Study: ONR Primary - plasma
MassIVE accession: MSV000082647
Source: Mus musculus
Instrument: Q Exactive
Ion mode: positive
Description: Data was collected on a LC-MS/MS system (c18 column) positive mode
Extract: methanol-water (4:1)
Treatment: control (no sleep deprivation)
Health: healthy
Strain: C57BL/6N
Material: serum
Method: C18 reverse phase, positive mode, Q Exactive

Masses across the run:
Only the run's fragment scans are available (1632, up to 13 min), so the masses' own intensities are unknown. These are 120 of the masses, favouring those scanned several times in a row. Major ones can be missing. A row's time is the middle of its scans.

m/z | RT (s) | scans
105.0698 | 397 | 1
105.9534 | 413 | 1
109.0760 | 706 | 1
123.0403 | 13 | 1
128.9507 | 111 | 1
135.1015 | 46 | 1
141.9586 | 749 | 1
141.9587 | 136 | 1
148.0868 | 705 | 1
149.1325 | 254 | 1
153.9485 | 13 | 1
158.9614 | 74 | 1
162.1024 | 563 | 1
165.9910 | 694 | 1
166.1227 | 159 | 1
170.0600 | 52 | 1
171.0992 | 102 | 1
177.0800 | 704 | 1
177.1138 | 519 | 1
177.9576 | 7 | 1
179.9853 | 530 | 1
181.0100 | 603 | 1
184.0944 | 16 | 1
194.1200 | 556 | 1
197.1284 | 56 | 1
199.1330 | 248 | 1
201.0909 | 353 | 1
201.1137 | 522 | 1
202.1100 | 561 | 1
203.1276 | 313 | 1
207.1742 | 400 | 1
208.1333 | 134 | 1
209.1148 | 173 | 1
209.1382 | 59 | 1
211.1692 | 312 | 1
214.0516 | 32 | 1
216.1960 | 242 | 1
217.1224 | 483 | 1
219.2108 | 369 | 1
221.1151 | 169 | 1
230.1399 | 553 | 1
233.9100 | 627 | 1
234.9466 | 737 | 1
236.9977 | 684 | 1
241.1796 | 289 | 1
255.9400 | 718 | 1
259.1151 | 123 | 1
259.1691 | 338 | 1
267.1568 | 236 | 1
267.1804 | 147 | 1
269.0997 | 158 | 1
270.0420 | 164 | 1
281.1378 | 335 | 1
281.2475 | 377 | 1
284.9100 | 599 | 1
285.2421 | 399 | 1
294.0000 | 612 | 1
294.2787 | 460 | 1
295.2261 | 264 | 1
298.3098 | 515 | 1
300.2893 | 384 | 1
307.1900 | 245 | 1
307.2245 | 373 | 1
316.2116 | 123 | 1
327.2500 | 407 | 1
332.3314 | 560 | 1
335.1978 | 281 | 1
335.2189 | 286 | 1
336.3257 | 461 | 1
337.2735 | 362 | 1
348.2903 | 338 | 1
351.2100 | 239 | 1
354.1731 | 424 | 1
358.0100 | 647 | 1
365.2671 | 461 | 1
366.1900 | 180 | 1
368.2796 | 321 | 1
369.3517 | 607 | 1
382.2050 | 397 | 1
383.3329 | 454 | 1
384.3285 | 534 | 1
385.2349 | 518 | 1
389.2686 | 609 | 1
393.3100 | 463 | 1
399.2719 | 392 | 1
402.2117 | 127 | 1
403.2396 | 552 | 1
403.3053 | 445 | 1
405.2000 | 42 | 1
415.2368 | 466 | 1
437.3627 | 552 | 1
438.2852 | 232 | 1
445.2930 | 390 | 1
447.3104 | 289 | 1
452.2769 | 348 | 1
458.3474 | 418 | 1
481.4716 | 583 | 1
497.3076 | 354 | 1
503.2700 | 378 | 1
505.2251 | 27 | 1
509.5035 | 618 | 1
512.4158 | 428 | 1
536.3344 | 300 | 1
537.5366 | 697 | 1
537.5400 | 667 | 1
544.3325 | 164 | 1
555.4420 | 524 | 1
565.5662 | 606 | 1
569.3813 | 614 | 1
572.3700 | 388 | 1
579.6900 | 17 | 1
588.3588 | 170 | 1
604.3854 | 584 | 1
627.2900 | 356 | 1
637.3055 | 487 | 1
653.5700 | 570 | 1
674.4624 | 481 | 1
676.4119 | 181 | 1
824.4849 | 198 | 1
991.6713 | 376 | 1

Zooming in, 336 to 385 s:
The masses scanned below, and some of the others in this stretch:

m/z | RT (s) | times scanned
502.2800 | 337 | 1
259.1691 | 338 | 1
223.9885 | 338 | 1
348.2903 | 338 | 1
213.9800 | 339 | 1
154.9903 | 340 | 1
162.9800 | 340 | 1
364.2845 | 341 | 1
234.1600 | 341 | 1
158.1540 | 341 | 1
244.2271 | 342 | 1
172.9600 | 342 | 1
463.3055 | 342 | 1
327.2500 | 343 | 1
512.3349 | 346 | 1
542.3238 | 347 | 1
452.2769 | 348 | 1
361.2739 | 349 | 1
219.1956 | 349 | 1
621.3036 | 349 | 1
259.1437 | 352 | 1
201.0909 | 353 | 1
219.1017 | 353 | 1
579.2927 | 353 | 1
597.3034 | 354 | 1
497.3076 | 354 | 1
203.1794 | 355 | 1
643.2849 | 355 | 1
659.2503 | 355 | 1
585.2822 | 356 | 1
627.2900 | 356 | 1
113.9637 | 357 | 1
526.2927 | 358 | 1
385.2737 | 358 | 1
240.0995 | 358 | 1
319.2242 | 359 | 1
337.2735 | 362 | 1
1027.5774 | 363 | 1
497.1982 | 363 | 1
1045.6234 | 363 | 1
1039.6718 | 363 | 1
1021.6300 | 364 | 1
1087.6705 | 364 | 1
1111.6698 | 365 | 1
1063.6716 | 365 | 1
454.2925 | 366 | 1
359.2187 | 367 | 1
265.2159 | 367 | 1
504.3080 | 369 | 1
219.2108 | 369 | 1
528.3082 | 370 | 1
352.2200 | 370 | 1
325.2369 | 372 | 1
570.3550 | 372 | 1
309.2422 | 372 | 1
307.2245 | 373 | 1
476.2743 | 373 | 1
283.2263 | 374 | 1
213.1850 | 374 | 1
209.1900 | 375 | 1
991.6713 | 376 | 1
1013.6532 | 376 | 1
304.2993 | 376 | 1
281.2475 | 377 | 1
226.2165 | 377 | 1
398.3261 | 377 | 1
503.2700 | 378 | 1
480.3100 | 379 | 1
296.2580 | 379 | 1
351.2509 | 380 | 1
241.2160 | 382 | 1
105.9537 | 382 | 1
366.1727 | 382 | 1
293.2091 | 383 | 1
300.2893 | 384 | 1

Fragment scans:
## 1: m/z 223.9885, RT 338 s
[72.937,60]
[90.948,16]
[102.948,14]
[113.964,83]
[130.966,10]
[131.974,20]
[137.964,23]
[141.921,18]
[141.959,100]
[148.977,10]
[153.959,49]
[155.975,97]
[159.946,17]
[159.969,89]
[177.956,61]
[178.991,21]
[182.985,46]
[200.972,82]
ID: Reads as inorganic or metal-containing ion.

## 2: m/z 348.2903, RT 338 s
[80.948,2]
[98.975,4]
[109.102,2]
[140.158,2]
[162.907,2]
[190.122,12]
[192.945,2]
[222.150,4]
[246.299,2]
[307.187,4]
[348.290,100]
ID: The ion is C22H38NO2+. This scan alone may not settle the call.
Fragment ions: 109.102 C8H13+; 190.122 C12H16NO+ (loss of C10H22O); 222.150 C13H20NO2+ (loss of C9H18); 348.290 precursor

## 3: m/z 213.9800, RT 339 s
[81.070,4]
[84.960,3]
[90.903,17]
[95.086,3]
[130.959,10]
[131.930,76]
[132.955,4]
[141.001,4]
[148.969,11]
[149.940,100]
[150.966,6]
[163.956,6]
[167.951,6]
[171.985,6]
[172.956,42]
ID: Reads as inorganic or metal-containing ion.

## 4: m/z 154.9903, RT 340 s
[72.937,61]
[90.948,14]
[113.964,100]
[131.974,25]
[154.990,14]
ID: Reads as inorganic or metal-containing ion.

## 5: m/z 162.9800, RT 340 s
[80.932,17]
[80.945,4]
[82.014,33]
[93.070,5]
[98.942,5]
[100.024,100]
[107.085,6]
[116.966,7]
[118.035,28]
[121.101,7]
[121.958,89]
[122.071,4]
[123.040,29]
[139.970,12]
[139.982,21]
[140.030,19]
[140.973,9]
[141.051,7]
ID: No formula scored well. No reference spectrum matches.

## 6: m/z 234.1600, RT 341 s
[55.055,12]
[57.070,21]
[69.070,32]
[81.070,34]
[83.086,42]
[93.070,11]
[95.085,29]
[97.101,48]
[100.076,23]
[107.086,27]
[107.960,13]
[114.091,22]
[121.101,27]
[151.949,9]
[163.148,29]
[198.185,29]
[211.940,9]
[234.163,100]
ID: Low-mass fragments fit 163.148 C12H19+, 121.101 C9H13+, 114.091 C6H12NO+, 107.086 C8H11+, 100.076 C5H10NO+, 97.101 C7H13+, 95.085 C7H11+, 93.070 C7H9+, 83.086 C6H11+, 81.070 C6H9+, 69.070 C5H9+, 57.070 C4H9+, 55.055 C4H7+. Candidate ion formulas, none certain: C13H20N3O+, score 0.49. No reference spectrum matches.

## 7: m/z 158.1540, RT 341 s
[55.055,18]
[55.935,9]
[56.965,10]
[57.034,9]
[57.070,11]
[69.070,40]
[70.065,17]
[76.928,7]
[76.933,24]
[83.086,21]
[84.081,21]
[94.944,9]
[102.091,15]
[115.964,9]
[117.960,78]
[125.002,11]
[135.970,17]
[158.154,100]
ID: Likely formula C9H19NO ([M+H]+, ion C9H20NO+).

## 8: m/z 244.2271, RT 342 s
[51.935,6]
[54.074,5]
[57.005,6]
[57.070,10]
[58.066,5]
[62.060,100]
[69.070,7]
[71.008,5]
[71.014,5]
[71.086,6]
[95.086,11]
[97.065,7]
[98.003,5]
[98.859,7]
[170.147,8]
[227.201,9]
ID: Fragments are those of a N-acylethanolamine. Mass fits NAE 12:0, C14H29NO2, as [M+H]+.
Fragment ions: 57.070 C4H9+ (loss of C10H21NO2); 58.066 C3H8N+ (loss of C11H22O2); 62.060 C2H8NO+ (loss of C12H22O); 69.070 C5H9+ (loss of C9H21NO2); 71.086 C5H11+ (loss of C9H19NO2); 95.086 C7H11+; 97.065 C6H9O+; 227.201 C14H27O2+ (loss of NH3)

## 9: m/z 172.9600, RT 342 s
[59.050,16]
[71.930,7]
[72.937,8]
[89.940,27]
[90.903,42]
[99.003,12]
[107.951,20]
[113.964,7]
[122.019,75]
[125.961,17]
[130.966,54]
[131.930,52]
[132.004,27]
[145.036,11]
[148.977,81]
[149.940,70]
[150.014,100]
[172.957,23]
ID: Reads as inorganic or metal-containing ion.

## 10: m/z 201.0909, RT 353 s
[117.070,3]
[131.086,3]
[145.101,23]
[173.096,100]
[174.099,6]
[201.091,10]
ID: The ion is C13H13O2+.
Fragment ions: 145.101 C11H13+ (loss of C2O2); 173.096 C12H13O+ (loss of CO); 201.091 precursor

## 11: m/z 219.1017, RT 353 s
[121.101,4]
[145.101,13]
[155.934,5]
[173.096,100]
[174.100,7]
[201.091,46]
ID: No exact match. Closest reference: 8,9-epoxy-14-oxo-germacra-1,10E,4,5Z,7,11-trienolide, C=C1C(=O)OC2C=C(C)CCC=C(C=O)C3OC3C12 ([M+H]+ 261.1121), shifted by -42.0106 (-C2H2O). 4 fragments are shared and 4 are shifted. That gives C13H14O3 ([M+H]+). The formula is firmer than the structure.
Fragment ions: 145.101 C11H13+ (loss of C2H2O3); 173.096 C12H13O+ (loss of CH2O2); 201.091 C13H13O2+ (loss of H2O)

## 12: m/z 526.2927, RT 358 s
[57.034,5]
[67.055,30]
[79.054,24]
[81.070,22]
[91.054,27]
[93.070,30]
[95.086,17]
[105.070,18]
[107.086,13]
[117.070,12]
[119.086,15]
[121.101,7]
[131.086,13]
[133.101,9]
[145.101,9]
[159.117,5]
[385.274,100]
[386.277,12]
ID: Level 3: LPE 22:6 | C27H44NO7P | [M+H]+.
Fragment ions: 57.034 C3H5O+; 67.055 C5H7+; 79.054 C6H7+; 81.070 C6H9+; 91.054 C7H7+; 93.070 C7H9+; 95.086 C7H11+; 105.070 C8H9+; 107.086 C8H11+; 117.070 C9H9+; 119.086 C9H11+; 121.101 C9H13+; 131.086 C10H11+; 133.101 C10H13+; 145.101 C11H13+; 159.117 C12H15+; 385.274 C25H37O3+ (loss of C2H8NO4P)

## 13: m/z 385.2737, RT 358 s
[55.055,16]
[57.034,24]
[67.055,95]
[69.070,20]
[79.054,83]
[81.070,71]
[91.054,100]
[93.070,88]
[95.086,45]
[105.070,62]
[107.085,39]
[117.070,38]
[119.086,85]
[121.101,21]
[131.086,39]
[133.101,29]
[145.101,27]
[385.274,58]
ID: The ion is C25H37O3+.
Fragment ions: 55.055 C4H7+; 57.034 C3H5O+; 67.055 C5H7+; 69.070 C5H9+; 79.054 C6H7+; 81.070 C6H9+; 91.054 C7H7+; 93.070 C7H9+; 95.086 C7H11+; 105.070 C8H9+; 107.085 C8H11+; 117.070 C9H9+; 119.086 C9H11+; 121.101 C9H13+; 131.086 C10H11+; 133.101 C10H13+; 145.101 C11H13+; 385.274 precursor

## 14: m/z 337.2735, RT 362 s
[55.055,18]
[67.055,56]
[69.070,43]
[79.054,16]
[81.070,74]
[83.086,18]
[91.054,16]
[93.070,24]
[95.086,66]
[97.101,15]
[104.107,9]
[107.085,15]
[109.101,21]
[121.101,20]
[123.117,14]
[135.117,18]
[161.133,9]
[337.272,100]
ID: The ion is C21H37O3+.
Fragment ions: 55.055 C4H7+; 67.055 C5H7+; 69.070 C5H9+; 79.054 C6H7+; 81.070 C6H9+; 83.086 C6H11+; 91.054 C7H7+; 93.070 C7H9+; 95.086 C7H11+; 97.101 C7H13+; 107.085 C8H11+; 109.101 C8H13+; 121.101 C9H13+; 123.117 C9H15+; 135.117 C10H15+; 161.133 C12H17+ (loss of C9H20O3); 337.272 precursor

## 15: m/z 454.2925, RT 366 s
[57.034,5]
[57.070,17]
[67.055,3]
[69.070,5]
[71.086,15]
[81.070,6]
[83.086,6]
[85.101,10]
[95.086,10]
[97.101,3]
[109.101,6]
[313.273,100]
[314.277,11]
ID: Lipid: LPE 16:0 (C21H44NO7P, [M+H]+).
Fragment ions: 57.034 C3H5O+; 57.070 C4H9+; 69.070 C5H9+; 71.086 C5H11+; 81.070 C6H9+; 83.086 C6H11+; 85.101 C6H13+; 95.086 C7H11+; 109.101 C8H13+; 313.273 C19H37O3+ (loss of C2H8NO4P)

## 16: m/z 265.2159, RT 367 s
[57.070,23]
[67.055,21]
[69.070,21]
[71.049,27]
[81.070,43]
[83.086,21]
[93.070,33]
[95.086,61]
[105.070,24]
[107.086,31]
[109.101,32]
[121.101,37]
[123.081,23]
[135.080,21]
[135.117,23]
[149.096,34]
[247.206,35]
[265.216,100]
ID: The ion is C17H29O2+. Likely class: Fatty Acyls.
Fragment ions: 57.070 C4H9+; 67.055 C5H7+ (loss of C12H22O2); 69.070 C5H9+ (loss of C12H20O2); 71.049 C4H7O+ (loss of C13H22O); 81.070 C6H9+ (loss of C11H20O2); 83.086 C6H11+ (loss of C11H18O2); 93.070 C7H9+ (loss of C10H20O2); 95.086 C7H11+ (loss of C10H18O2); 105.070 C8H9+ (loss of C9H20O2); 107.086 C8H11+ (loss of C9H18O2); 109.101 C8H13+ (loss of C9H16O2); 121.101 C9H13+ (loss of C8H16O2); 123.081 C8H11O+ (loss of C9H18O); 135.080 C9H11O+ (loss of C8H18O); 135.117 C10H15+ (loss of C7H14O2); 149.096 C10H13O+ (loss of C7H16O); 247.206 C17H27O+ (loss of H2O); 265.216 precursor

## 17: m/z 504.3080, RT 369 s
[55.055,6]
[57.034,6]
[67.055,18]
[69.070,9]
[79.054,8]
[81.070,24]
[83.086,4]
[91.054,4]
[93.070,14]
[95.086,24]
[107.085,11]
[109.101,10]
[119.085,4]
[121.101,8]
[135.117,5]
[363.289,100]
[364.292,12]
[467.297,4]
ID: LPE 20:3, C25H46NO7P, [M+H]+; lysophosphatidylethanolamine by its class-specific fragments.
Fragment ions: 55.055 C4H7+; 57.034 C3H5O+; 67.055 C5H7+; 69.070 C5H9+; 79.054 C6H7+; 81.070 C6H9+; 83.086 C6H11+; 93.070 C7H9+; 95.086 C7H11+; 107.085 C8H11+; 109.101 C8H13+; 121.101 C9H13+; 135.117 C10H15+; 363.289 C23H39O3+ (loss of C2H8NO4P)

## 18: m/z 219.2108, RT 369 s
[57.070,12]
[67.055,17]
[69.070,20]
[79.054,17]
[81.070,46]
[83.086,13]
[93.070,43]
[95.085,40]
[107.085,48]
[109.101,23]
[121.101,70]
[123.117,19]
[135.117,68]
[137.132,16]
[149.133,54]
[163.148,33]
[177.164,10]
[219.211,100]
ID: The ion is C16H27+.
Fragment ions: 57.070 C4H9+ (loss of C12H18); 67.055 C5H7+ (loss of C11H20); 69.070 C5H9+ (loss of C11H18); 79.054 C6H7+ (loss of C10H20); 81.070 C6H9+ (loss of C10H18); 83.086 C6H11+ (loss of C10H16); 93.070 C7H9+ (loss of C9H18); 95.085 C7H11+ (loss of C9H16); 107.085 C8H11+ (loss of C8H16); 109.101 C8H13+ (loss of C8H14); 121.101 C9H13+ (loss of C7H14); 123.117 C9H15+ (loss of C7H12); 135.117 C10H15+ (loss of C6H12); 137.132 C10H17+ (loss of C6H10); 149.133 C11H17+ (loss of C5H10); 163.148 C12H19+ (loss of C4H8); 177.164 C13H21+ (loss of C3H6); 219.211 precursor

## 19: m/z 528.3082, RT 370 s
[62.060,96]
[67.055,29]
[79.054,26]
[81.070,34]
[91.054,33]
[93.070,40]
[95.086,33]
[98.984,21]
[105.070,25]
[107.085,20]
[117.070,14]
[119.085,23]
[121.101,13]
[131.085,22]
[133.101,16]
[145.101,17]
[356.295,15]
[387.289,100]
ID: Level 3: LPE 22:5 | C27H46NO7P | [M+H]+.
Fragment ions: 62.060 C2H8NO+; 67.055 C5H7+; 79.054 C6H7+; 81.070 C6H9+; 91.054 C7H7+; 93.070 C7H9+; 95.086 C7H11+; 98.984 H4O4P+; 105.070 C8H9+; 107.085 C8H11+; 117.070 C9H9+; 119.085 C9H11+; 121.101 C9H13+; 131.085 C10H11+; 133.101 C10H13+; 145.101 C11H13+; 356.295 C24H38NO+ (loss of C3H9O6P); 387.289 C25H39O3+ (loss of C2H8NO4P)

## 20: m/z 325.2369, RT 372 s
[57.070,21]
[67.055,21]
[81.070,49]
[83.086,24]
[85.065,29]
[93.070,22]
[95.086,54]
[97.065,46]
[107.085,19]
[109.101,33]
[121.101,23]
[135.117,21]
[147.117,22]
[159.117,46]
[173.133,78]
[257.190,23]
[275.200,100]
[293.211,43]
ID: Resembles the [M+H-H2O]+ spectrum of FA 18:2;O3 (m/z 311.2217); the precursor differs by +CH2. (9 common, 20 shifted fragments) That gives C19H33O4+. The link is tentative.
Fragment ions: 67.055 C5H7+; 81.070 C6H9+; 83.086 C6H11+; 93.070 C7H9+; 95.086 C7H11+; 97.065 C6H9O+; 107.085 C8H11+; 109.101 C8H13+; 121.101 C9H13+; 135.117 C10H15+ (loss of C9H18O4); 147.117 C11H15+ (loss of C8H18O4); 159.117 C12H15+; 173.133 C13H17+; 257.190 C18H25O+; 275.200 C18H27O2+; 293.211 C18H29O3+ (loss of CH4O)

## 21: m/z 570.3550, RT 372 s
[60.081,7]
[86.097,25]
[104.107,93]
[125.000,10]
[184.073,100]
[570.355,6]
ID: Level 3: LPC 22:5 | C30H52NO7P | [M+H]+.
Fragment ions: 60.081 C3H10N+; 86.097 C5H12N+; 104.107 C5H14NO+; 125.000 C2H6O4P+; 184.073 C5H15NO4P+; 570.355 precursor

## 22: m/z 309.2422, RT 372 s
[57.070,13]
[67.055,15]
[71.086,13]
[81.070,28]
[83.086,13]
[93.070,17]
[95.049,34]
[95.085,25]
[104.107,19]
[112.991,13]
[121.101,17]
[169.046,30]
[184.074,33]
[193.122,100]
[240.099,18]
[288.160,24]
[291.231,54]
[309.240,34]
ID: The ion is best explained as C19H33O3+.
Fragment ions: 57.070 C4H9+; 67.055 C5H7+; 71.086 C5H11+; 81.070 C6H9+; 83.086 C6H11+; 93.070 C7H9+; 95.049 C6H7O+; 95.085 C7H11+; 121.101 C9H13+ (loss of C10H20O3); 193.122 C12H17O2+ (loss of C7H16O); 291.231 C19H31O2+ (loss of H2O); 309.240 precursor

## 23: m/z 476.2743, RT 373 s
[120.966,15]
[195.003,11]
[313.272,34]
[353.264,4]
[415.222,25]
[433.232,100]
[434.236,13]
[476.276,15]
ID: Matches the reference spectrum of LPE 16:0: C21H44NO7P, ion [M+Na]+. Belongs to lysophosphatidylethanolamine.
Fragment ions: 195.003 C3H9NaO6P+; 415.222 C19H37NaO6P+ (loss of C2H7NO); 433.232 C19H39NaO7P+ (loss of C2H5N); 476.276 precursor

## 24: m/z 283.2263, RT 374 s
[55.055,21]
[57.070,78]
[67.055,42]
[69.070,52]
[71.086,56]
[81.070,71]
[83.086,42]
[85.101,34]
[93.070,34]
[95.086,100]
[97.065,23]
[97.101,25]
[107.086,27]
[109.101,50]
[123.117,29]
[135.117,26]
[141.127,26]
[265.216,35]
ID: The ion is C17H31O3+.
Fragment ions: 55.055 C4H7+; 57.070 C4H9+; 67.055 C5H7+; 69.070 C5H9+; 71.086 C5H11+; 81.070 C6H9+; 83.086 C6H11+; 85.101 C6H13+ (loss of C11H18O3); 93.070 C7H9+ (loss of C10H22O3); 95.086 C7H11+ (loss of C10H20O3); 97.065 C6H9O+ (loss of C11H22O2); 97.101 C7H13+ (loss of C10H18O3); 107.086 C8H11+ (loss of C9H20O3); 109.101 C8H13+ (loss of C9H18O3); 123.117 C9H15+ (loss of C8H16O3); 135.117 C10H15+ (loss of C7H16O3); 141.127 C9H17O+ (loss of C8H14O2); 265.216 C17H29O2+ (loss of H2O)

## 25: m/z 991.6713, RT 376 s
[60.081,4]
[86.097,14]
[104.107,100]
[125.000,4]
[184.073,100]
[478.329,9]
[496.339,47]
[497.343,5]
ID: The ion is C48H101N2O14P2+. Likely class: Glycerophospholipids.
Fragment ions: 60.081 C3H10N+; 86.097 C5H12N+; 104.107 C5H14NO+; 184.073 C5H15NO4P+; 478.329 C24H49NO6P+; 496.339 C24H51NO7P+

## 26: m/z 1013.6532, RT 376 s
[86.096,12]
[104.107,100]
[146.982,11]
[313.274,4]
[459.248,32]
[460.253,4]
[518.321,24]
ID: The ion is C48H100N2NaO14P2+. Likely class: Glycerophospholipids.
Fragment ions: 86.096 C5H12N+; 104.107 C5H14NO+; 146.982 C2H5NaO4P+; 518.321 C24H50NNaO7P+

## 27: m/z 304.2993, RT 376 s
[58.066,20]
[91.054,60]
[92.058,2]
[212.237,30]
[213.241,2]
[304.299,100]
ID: Benzododecinium, CCCCCCCCCCCC[N+](C)(C)Cc1ccccc1 or a close isomer (C21H38N, [M]+). Likely class: Benzene and substituted derivatives.
Fragment ions: 58.066 C3H8N+; 91.054 C7H7+; 212.237 C14H30N+ (loss of C7H8); 304.299 precursor

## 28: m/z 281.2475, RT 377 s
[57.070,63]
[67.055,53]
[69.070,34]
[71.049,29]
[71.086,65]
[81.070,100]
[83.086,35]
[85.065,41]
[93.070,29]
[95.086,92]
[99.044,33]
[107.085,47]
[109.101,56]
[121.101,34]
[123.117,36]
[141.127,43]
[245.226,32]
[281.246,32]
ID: The ion is C18H33O2+. Likely class: Fatty Acyls.
Fragment ions: 57.070 C4H9+; 67.055 C5H7+; 69.070 C5H9+; 71.049 C4H7O+; 71.086 C5H11+; 81.070 C6H9+; 83.086 C6H11+ (loss of C12H22O2); 85.065 C5H9O+ (loss of C13H24O); 93.070 C7H9+ (loss of C11H24O2); 95.086 C7H11+ (loss of C11H22O2); 99.044 C5H7O2+ (loss of C13H26); 107.085 C8H11+ (loss of C10H22O2); 109.101 C8H13+ (loss of C10H20O2); 121.101 C9H13+ (loss of C9H20O2); 123.117 C9H15+ (loss of C9H18O2); 141.127 C9H17O+ (loss of C9H16O); 245.226 C18H29+ (loss of 2 H2O); 281.246 precursor

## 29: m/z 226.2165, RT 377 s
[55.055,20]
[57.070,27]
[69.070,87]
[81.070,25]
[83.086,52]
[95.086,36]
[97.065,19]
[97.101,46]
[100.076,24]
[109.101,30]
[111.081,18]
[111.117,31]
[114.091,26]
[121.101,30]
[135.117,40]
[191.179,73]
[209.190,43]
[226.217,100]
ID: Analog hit: FA 18:1 amide | [M+H]+ | delta -56.0626 | -C4H8. 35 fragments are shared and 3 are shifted. Formula C14H27NO, [M+H]+. Most simply C4H8 fewer (shorter chain), position undetermined.
Fragment ions: 55.055 C4H7+ (loss of C10H21NO); 57.070 C4H9+ (loss of C10H19NO); 69.070 C5H9+ (loss of C9H19NO); 81.070 C6H9+ (loss of C8H19NO); 83.086 C6H11+ (loss of C8H17NO); 95.086 C7H11+ (loss of C7H17NO); 97.065 C6H9O+ (loss of C8H19N); 97.101 C7H13+ (loss of C7H15NO); 100.076 C5H10NO+ (loss of C9H18); 109.101 C8H13+ (loss of C6H15NO); 111.081 C7H11O+ (loss of C7H17N); 111.117 C8H15+ (loss of C6H13NO); 114.091 C6H12NO+ (loss of C8H16); 121.101 C9H13+; 191.179 C14H23+ (loss of H2O + NH3); 209.190 C14H25O+ (loss of NH3); 226.217 precursor

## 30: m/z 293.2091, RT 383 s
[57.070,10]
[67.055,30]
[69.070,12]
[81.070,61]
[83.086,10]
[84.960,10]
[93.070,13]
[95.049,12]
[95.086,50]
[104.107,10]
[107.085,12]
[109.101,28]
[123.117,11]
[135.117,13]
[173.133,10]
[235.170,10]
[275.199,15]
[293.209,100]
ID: The ion is C16H30NaO3+. This ion alone may not settle the call.
Fragment ions: 57.070 C4H9+; 67.055 C5H7+; 69.070 C5H9+; 81.070 C6H9+; 83.086 C6H11+; 93.070 C7H9+; 95.049 C6H7O+; 95.086 C7H11+ (loss of C9H19NaO3); 107.085 C8H11+; 109.101 C8H13+ (loss of C8H17NaO3); 123.117 C9H15+ (loss of C7H15NaO3); 135.117 C10H15+; 173.133 C13H17+; 293.209 precursor

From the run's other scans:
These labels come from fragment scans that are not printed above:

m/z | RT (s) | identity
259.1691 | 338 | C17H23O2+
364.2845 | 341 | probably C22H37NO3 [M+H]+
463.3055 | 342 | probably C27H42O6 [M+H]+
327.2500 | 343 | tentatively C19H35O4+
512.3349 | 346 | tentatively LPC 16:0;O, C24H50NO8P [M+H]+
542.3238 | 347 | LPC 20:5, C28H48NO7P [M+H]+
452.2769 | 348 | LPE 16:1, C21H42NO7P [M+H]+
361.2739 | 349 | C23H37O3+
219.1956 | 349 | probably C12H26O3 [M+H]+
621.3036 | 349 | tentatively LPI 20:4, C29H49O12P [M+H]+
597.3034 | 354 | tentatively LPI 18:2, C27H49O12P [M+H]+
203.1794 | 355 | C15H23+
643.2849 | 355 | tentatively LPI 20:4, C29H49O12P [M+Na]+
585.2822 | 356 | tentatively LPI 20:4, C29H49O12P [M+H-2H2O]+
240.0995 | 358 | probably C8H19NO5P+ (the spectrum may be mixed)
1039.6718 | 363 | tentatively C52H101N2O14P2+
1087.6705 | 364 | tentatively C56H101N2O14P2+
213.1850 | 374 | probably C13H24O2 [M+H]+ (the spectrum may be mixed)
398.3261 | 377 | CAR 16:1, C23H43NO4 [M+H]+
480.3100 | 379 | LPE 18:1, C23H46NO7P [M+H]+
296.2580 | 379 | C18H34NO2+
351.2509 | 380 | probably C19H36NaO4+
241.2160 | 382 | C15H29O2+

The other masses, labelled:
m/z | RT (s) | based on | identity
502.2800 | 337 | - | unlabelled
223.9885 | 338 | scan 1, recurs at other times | probably an inorganic or metal-containing ion (perhaps background, or a peak's tail)
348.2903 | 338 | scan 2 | probably C22H38NO2+
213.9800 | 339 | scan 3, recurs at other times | probably an inorganic or metal-containing ion (perhaps background, or a peak's tail)
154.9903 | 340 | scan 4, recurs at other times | probably an inorganic or metal-containing ion (perhaps background, or a peak's tail)
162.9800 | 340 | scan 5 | unlabelled
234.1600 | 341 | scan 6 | unlabelled
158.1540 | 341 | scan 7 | probably C9H19NO [M+H]+
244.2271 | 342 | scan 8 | NAE 12:0, C14H29NO2 [M+H]+
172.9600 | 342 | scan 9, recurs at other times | probably an inorganic or metal-containing ion (perhaps background, or a peak's tail)
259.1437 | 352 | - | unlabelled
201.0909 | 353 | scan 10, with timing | probably [M+H-H2O]+ of the molecule that gives 219.1017 (C13H14O3)
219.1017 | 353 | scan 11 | probably C13H14O3 [M+H]+
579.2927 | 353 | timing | probably [M+H-H2O]+ of the molecule that gives 597.3034 (tentatively LPI 18:2)
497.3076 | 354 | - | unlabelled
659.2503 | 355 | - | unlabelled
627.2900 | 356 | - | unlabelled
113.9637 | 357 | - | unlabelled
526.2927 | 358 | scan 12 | LPE 22:6, C27H44NO7P [M+H]+
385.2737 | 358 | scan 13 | C25H37O3+
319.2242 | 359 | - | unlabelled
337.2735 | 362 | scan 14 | C21H37O3+
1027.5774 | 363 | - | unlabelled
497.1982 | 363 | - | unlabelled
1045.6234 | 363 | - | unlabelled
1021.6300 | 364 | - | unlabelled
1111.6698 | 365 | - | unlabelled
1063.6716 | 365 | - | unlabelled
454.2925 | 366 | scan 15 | LPE 16:0, C21H44NO7P [M+H]+
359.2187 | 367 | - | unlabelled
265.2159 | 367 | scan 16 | C17H29O2+
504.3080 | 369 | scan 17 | LPE 20:3, C25H46NO7P [M+H]+
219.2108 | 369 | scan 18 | C16H27+
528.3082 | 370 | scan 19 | LPE 22:5, C27H46NO7P [M+H]+
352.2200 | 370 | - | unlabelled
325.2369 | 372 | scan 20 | C19H33O4+
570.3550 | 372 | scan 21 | LPC 22:5, C30H52NO7P [M+H]+
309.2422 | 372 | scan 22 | C19H33O3+
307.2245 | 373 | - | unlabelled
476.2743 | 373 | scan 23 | putatively LPE 16:0, C21H44NO7P [M+Na]+
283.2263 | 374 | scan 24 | C17H31O3+
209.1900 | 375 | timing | probably [M+H-NH3]+ of the molecule that gives 226.2165 (C14H27NO)
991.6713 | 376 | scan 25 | C48H101N2O14P2+
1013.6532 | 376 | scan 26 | C48H100N2NaO14P2+
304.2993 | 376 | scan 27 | Benzododecinium or an isomer, C21H38N [M]+, usually a lab contaminant
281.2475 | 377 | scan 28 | C18H33O2+
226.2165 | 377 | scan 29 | probably C14H27NO [M+H]+
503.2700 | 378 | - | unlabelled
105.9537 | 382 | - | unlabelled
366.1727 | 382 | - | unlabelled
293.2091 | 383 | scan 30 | probably C16H30NaO3+
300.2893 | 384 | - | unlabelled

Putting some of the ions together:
- At 353 s, 2 masses probably come from one molecule, C13H14O3: 219.1017 [M+H]+ and 201.0909 [M+H-H2O]+.
- At 354 s, 2 masses probably come from one molecule, tentatively LPI 18:2 (C27H49O12P): 597.3034 [M+H]+ and 579.2927 [M+H-H2O]+.
- At 377 s, 2 masses probably come from one molecule, C14H27NO: 226.2165 [M+H]+ and 209.1900 [M+H-NH3]+.